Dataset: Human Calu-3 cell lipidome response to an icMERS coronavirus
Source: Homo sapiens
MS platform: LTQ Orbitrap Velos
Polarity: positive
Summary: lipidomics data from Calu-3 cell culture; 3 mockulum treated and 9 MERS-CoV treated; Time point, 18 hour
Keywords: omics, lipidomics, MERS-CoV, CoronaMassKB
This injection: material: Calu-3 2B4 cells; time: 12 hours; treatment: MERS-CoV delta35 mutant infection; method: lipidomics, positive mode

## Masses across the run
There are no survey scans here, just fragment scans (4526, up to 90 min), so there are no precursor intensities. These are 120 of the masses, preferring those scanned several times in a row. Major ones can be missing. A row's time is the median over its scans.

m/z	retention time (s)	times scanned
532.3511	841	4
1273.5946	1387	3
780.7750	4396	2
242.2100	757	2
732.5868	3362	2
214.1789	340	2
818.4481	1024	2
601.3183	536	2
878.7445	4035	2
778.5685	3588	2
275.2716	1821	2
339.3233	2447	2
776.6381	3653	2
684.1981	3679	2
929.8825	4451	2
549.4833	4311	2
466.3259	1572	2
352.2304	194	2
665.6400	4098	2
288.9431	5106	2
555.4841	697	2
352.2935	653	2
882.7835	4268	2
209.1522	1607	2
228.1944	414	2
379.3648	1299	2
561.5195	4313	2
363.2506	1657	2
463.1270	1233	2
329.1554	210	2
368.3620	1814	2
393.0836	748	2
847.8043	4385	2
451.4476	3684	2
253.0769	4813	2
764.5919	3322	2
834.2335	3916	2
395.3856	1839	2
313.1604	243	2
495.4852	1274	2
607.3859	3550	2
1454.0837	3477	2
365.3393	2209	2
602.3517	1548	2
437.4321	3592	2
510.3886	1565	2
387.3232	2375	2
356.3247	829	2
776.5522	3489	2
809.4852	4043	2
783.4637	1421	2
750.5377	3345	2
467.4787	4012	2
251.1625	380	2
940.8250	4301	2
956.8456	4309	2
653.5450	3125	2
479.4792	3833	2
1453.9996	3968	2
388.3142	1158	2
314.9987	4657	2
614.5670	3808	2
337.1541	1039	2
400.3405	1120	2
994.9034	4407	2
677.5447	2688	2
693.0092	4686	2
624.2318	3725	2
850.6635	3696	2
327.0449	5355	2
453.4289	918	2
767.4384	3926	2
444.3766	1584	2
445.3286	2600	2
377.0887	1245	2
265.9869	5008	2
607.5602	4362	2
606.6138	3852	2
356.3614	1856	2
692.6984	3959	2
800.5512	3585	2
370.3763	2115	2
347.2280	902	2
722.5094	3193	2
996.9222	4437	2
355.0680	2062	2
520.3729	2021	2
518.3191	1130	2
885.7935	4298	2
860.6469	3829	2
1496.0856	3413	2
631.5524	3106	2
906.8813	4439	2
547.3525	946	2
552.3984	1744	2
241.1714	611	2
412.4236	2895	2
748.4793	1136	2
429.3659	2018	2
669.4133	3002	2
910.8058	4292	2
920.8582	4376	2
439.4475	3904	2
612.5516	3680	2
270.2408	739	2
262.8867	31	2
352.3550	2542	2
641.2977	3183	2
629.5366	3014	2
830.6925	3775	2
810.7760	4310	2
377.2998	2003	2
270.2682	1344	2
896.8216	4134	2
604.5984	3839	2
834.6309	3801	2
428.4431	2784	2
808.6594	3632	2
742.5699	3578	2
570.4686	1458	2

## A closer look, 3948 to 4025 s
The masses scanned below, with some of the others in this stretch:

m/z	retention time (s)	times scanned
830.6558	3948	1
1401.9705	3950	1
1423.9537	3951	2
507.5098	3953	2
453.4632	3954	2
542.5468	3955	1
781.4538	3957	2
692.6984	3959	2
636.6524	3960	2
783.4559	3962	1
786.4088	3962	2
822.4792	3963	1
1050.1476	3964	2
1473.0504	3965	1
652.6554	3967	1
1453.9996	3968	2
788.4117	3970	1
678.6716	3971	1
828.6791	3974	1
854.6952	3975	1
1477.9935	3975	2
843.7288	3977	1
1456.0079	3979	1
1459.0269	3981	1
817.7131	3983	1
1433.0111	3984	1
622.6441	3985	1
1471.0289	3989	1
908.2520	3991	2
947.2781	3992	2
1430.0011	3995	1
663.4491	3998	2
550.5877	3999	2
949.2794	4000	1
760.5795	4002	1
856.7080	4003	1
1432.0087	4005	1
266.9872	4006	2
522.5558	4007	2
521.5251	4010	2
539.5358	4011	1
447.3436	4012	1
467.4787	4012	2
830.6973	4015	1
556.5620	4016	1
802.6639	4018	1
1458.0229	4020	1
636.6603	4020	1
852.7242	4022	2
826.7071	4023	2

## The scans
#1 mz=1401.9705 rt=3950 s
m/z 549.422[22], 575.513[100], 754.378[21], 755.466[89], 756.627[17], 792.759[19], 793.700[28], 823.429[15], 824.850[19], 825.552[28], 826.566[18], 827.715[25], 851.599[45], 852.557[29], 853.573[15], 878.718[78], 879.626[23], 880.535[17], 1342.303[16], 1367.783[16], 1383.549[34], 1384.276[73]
Best ion formula, uncertain: C77H143O17P2+. This ion alone may not settle the call. Much of the strong signal is not assigned to this ion.

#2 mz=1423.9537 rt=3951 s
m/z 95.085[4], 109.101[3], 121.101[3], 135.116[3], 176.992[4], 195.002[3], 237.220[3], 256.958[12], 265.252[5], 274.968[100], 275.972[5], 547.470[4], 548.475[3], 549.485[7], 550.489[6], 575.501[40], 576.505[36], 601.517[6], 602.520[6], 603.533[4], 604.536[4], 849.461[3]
A weak lead: CL 68:4, C77H142O17P2, [M+Na]+.

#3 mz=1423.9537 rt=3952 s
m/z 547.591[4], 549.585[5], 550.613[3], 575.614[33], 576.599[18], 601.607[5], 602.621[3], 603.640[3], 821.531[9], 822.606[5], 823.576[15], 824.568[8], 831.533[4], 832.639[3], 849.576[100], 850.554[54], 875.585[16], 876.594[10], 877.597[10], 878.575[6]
Best ion formula, uncertain: C77H142NaO17P2+. A better scan would help confirm this. Much of the strong signal is not assigned to this ion.

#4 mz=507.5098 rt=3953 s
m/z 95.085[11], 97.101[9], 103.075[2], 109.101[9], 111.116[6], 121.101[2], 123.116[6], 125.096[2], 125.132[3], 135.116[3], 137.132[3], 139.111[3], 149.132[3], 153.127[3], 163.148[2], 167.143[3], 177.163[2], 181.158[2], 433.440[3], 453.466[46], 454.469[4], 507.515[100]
Low-mass fragments fit 123.116 C9H15+, 111.116 C8H15+, 109.101 C8H13+, 97.101 C7H13+, 95.085 C7H11+. Candidate ion formulas, none certain: C34H67O2+, score 0.90. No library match.

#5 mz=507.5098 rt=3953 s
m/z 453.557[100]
Best ion formula, uncertain: C34H67O2+. A better scan would help confirm this. Much of the strong signal is not assigned to this ion.

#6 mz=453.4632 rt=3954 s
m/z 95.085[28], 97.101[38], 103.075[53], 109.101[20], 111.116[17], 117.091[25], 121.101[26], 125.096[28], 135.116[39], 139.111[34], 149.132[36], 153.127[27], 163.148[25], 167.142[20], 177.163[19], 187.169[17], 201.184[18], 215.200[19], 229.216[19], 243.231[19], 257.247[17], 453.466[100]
Best ion formula, uncertain: C30H61O2+.

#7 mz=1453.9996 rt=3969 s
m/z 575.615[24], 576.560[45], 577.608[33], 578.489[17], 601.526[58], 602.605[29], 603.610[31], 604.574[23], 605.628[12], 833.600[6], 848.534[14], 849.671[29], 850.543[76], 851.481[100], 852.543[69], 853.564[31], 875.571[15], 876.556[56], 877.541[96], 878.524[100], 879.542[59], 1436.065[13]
Best ion formula, uncertain: C81H147O17P2+. This ion alone may not settle the call. Much of the strong signal is not assigned to this ion.

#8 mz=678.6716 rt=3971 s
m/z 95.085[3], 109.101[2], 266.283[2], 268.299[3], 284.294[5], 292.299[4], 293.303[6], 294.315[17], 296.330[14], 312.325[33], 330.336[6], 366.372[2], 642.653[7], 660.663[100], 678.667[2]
Neutral losses: H2O to 660.663. A weak lead: Cer 44:1;O2, C44H87NO3, [M+H]+.

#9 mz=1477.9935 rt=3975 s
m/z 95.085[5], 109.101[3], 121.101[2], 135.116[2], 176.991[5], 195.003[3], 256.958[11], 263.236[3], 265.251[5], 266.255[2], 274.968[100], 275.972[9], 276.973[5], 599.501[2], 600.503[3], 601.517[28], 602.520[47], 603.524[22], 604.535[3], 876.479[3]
A weak lead: CL 72:5, C81H148O17P2, [M+Na]+.

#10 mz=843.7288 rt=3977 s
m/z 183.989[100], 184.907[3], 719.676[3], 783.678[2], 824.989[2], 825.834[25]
Best ion formula, uncertain: C49H100N2O6P+. A better scan would help confirm this.

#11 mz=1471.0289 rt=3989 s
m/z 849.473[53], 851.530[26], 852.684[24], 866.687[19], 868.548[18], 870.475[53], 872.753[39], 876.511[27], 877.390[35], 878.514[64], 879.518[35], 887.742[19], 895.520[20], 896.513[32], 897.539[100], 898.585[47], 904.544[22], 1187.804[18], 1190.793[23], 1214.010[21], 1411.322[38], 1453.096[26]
Best ion formula, uncertain: C81H150NO17P2+. A better scan would help confirm this. Much of the strong signal is not assigned to this ion.

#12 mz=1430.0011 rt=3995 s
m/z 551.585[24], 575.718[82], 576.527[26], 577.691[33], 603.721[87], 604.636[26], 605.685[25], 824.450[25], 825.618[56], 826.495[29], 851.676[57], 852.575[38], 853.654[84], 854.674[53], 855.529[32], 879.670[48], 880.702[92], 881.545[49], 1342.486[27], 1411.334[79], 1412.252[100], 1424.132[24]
Best ion formula, uncertain: C79H147O17P2+. This ion alone may not settle the call. Much of the strong signal is not assigned to this ion.

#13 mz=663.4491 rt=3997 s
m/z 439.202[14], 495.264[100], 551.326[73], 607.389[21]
Neutral losses: C4H8 to 607.389. [M+H]+ of C42H63O4P; probably Tris(2,4-di-tert-butylphenyl)phosphate, CC(C)(C)c1ccc(OP(=O)(Oc2ccc(C(C)(C)C)cc2C(C)(C)C)Oc2ccc(C(C)(C)C)cc2C(C)(C)C)c(C(C)(C)C)c1 or a near isomer. Class: Organic phosphoric acids and derivatives.
Chance of each structure for C42H63O4P [M+H]+:
0.40 Tris(2,4-di-tert-butylphenyl)phosphate, CC(C)(C)c1ccc(OP(=O)(Oc2ccc(C(C)(C)C)cc2C(C)(C)C)Oc2ccc(C(C)(C)C)cc2C(C)(C)C)c(C(C)(C)C)c1
0.04 tris(3,5-ditert-butylphenyl) phosphate, CC(C)(C)c1cc(OP(=O)(Oc2cc(C(C)(C)C)cc(C(C)(C)C)c2)Oc2cc(C(C)(C)C)cc(C(C)(C)C)c2)cc(C(C)(C)C)c1
0.56 other

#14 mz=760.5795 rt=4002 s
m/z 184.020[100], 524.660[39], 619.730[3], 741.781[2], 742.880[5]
The ion is C42H83NO8P+.

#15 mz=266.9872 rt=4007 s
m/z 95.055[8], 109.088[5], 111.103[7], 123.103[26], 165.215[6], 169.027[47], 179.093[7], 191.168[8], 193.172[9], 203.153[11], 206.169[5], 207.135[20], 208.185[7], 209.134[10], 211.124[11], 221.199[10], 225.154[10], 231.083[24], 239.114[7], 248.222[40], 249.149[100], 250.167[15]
Likely inorganic or metal-containing ion. A better scan would help confirm this.

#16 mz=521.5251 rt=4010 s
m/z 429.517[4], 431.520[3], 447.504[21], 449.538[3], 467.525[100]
Likely inorganic or metal-containing ion. A better scan would help confirm this.

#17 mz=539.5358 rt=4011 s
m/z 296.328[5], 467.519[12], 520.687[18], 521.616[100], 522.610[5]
Likely inorganic or metal-containing ion.

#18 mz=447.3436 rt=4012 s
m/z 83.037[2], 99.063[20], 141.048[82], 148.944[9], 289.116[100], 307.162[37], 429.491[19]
Best ion formula, uncertain: C28H47O4+. A better scan would help confirm this. Much of the strong signal is not assigned to this ion.

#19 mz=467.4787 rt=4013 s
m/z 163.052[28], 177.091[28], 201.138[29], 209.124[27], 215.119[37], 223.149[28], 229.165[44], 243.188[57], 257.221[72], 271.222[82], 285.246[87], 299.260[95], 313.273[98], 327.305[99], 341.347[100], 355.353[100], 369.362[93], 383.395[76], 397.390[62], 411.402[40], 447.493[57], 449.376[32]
Best ion formula, uncertain: C31H63O2+. A better scan would help confirm this. Much of the strong signal is not assigned to this ion.

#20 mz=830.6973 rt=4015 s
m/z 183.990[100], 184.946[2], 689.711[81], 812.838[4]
Best ion formula, uncertain: C48H97NO7P+. A better scan would help confirm this.

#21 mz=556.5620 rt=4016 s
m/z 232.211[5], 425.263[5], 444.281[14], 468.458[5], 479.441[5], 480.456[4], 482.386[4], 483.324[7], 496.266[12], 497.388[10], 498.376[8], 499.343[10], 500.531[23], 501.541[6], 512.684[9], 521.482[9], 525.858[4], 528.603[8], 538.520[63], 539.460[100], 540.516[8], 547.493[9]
Best ion formula, uncertain: C35H74NO3+. A better scan would help confirm this.

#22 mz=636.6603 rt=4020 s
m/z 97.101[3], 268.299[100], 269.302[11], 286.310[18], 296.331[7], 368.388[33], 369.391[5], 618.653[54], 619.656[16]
Neutral losses: H2O to 618.653. [M+H]+ of C42H85NO2; a weak lead is N-[(2S,3R)-3-hydroxyoctadecan-2-yl]tetracosanamide, CCCCCCCCCCCCCCCCCCCCCCCC(=O)NC(C)C(O)CCCCCCCCCCCCCCC or something close to it.

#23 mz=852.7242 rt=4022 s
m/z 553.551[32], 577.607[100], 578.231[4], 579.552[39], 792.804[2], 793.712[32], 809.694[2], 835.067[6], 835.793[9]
Best ion formula, uncertain: C51H98NO8+. A better scan would help confirm this.

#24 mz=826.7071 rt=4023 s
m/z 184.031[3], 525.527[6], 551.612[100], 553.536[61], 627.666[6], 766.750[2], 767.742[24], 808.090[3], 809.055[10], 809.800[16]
The ion is C49H96NO8+. A better scan would help confirm this.

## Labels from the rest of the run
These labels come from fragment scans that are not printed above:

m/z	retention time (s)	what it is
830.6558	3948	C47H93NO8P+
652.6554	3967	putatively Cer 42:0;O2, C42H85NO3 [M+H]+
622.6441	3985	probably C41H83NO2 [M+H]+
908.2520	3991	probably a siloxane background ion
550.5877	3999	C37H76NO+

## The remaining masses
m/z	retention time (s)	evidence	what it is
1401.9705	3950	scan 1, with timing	probably [M+H]+ of the molecule that gives 1423.9537 (tentatively CL 68:4)
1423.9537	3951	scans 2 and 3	tentatively CL 68:4, C77H142O17P2 [M+Na]+
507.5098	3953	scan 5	tentatively C34H67O2+ (the spectrum may be mixed)
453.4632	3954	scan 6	tentatively C30H61O2+
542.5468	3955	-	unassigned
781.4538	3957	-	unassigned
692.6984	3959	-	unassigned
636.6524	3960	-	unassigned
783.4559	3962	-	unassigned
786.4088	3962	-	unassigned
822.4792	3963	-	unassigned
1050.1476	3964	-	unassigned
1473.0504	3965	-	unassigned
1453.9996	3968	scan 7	tentatively C81H147O17P2+ (the spectrum may be mixed)
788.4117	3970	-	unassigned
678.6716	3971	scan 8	tentatively Cer 44:1;O2, C44H87NO3 [M+H]+
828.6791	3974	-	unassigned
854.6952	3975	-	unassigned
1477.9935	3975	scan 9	tentatively CL 72:5, C81H148O17P2 [M+Na]+
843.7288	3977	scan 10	tentatively C49H100N2O6P+
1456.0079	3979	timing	probably [M+H]+ of the molecule that gives 1477.9935 (tentatively CL 72:5)
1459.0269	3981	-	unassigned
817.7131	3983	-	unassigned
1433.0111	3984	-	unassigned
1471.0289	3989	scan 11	tentatively C81H150NO17P2+ (the spectrum may be mixed)
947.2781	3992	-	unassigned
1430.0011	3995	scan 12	tentatively C79H147O17P2+ (the spectrum may be mixed)
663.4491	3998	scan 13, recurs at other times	likely Tris(2,4-di-tert-butylphenyl)phosphate or an isomer, C42H63O4P [M+H]+, usually a lab contaminant (perhaps background, or a peak's tail)
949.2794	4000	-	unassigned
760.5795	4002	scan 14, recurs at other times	probably C42H83NO8P+ (perhaps background, or a peak's tail)
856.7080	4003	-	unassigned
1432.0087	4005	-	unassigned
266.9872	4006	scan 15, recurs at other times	probably an inorganic or metal-containing ion (perhaps background, or a peak's tail)
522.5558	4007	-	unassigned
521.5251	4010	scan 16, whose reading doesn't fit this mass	unassigned
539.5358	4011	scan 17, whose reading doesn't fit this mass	unassigned
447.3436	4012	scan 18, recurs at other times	tentatively C28H47O4+ (the spectrum may be mixed) (perhaps background, or a peak's tail)
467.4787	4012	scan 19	tentatively C31H63O2+ (the spectrum may be mixed)
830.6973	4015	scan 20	tentatively C48H97NO7P+
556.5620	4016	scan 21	tentatively C35H74NO3+
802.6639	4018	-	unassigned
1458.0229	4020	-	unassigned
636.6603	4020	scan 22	tentatively N-[(2S,3R)-3-hydroxyoctadecan-2-yl]tetracosanamide or an isomer, C42H85NO2 [M+H]+
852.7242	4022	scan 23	tentatively C51H98NO8+
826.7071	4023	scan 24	probably C49H96NO8+

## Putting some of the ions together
- At 3951 s, 2 masses probably come from one molecule, tentatively CL 68:4 (C77H142O17P2): 1423.9537 [M+Na]+ and 1401.9705 [M+H]+.
- At 3975 s, 2 masses probably come from one molecule, tentatively CL 72:5 (C81H148O17P2): 1477.9935 [M+Na]+ and 1456.0079 [M+H]+.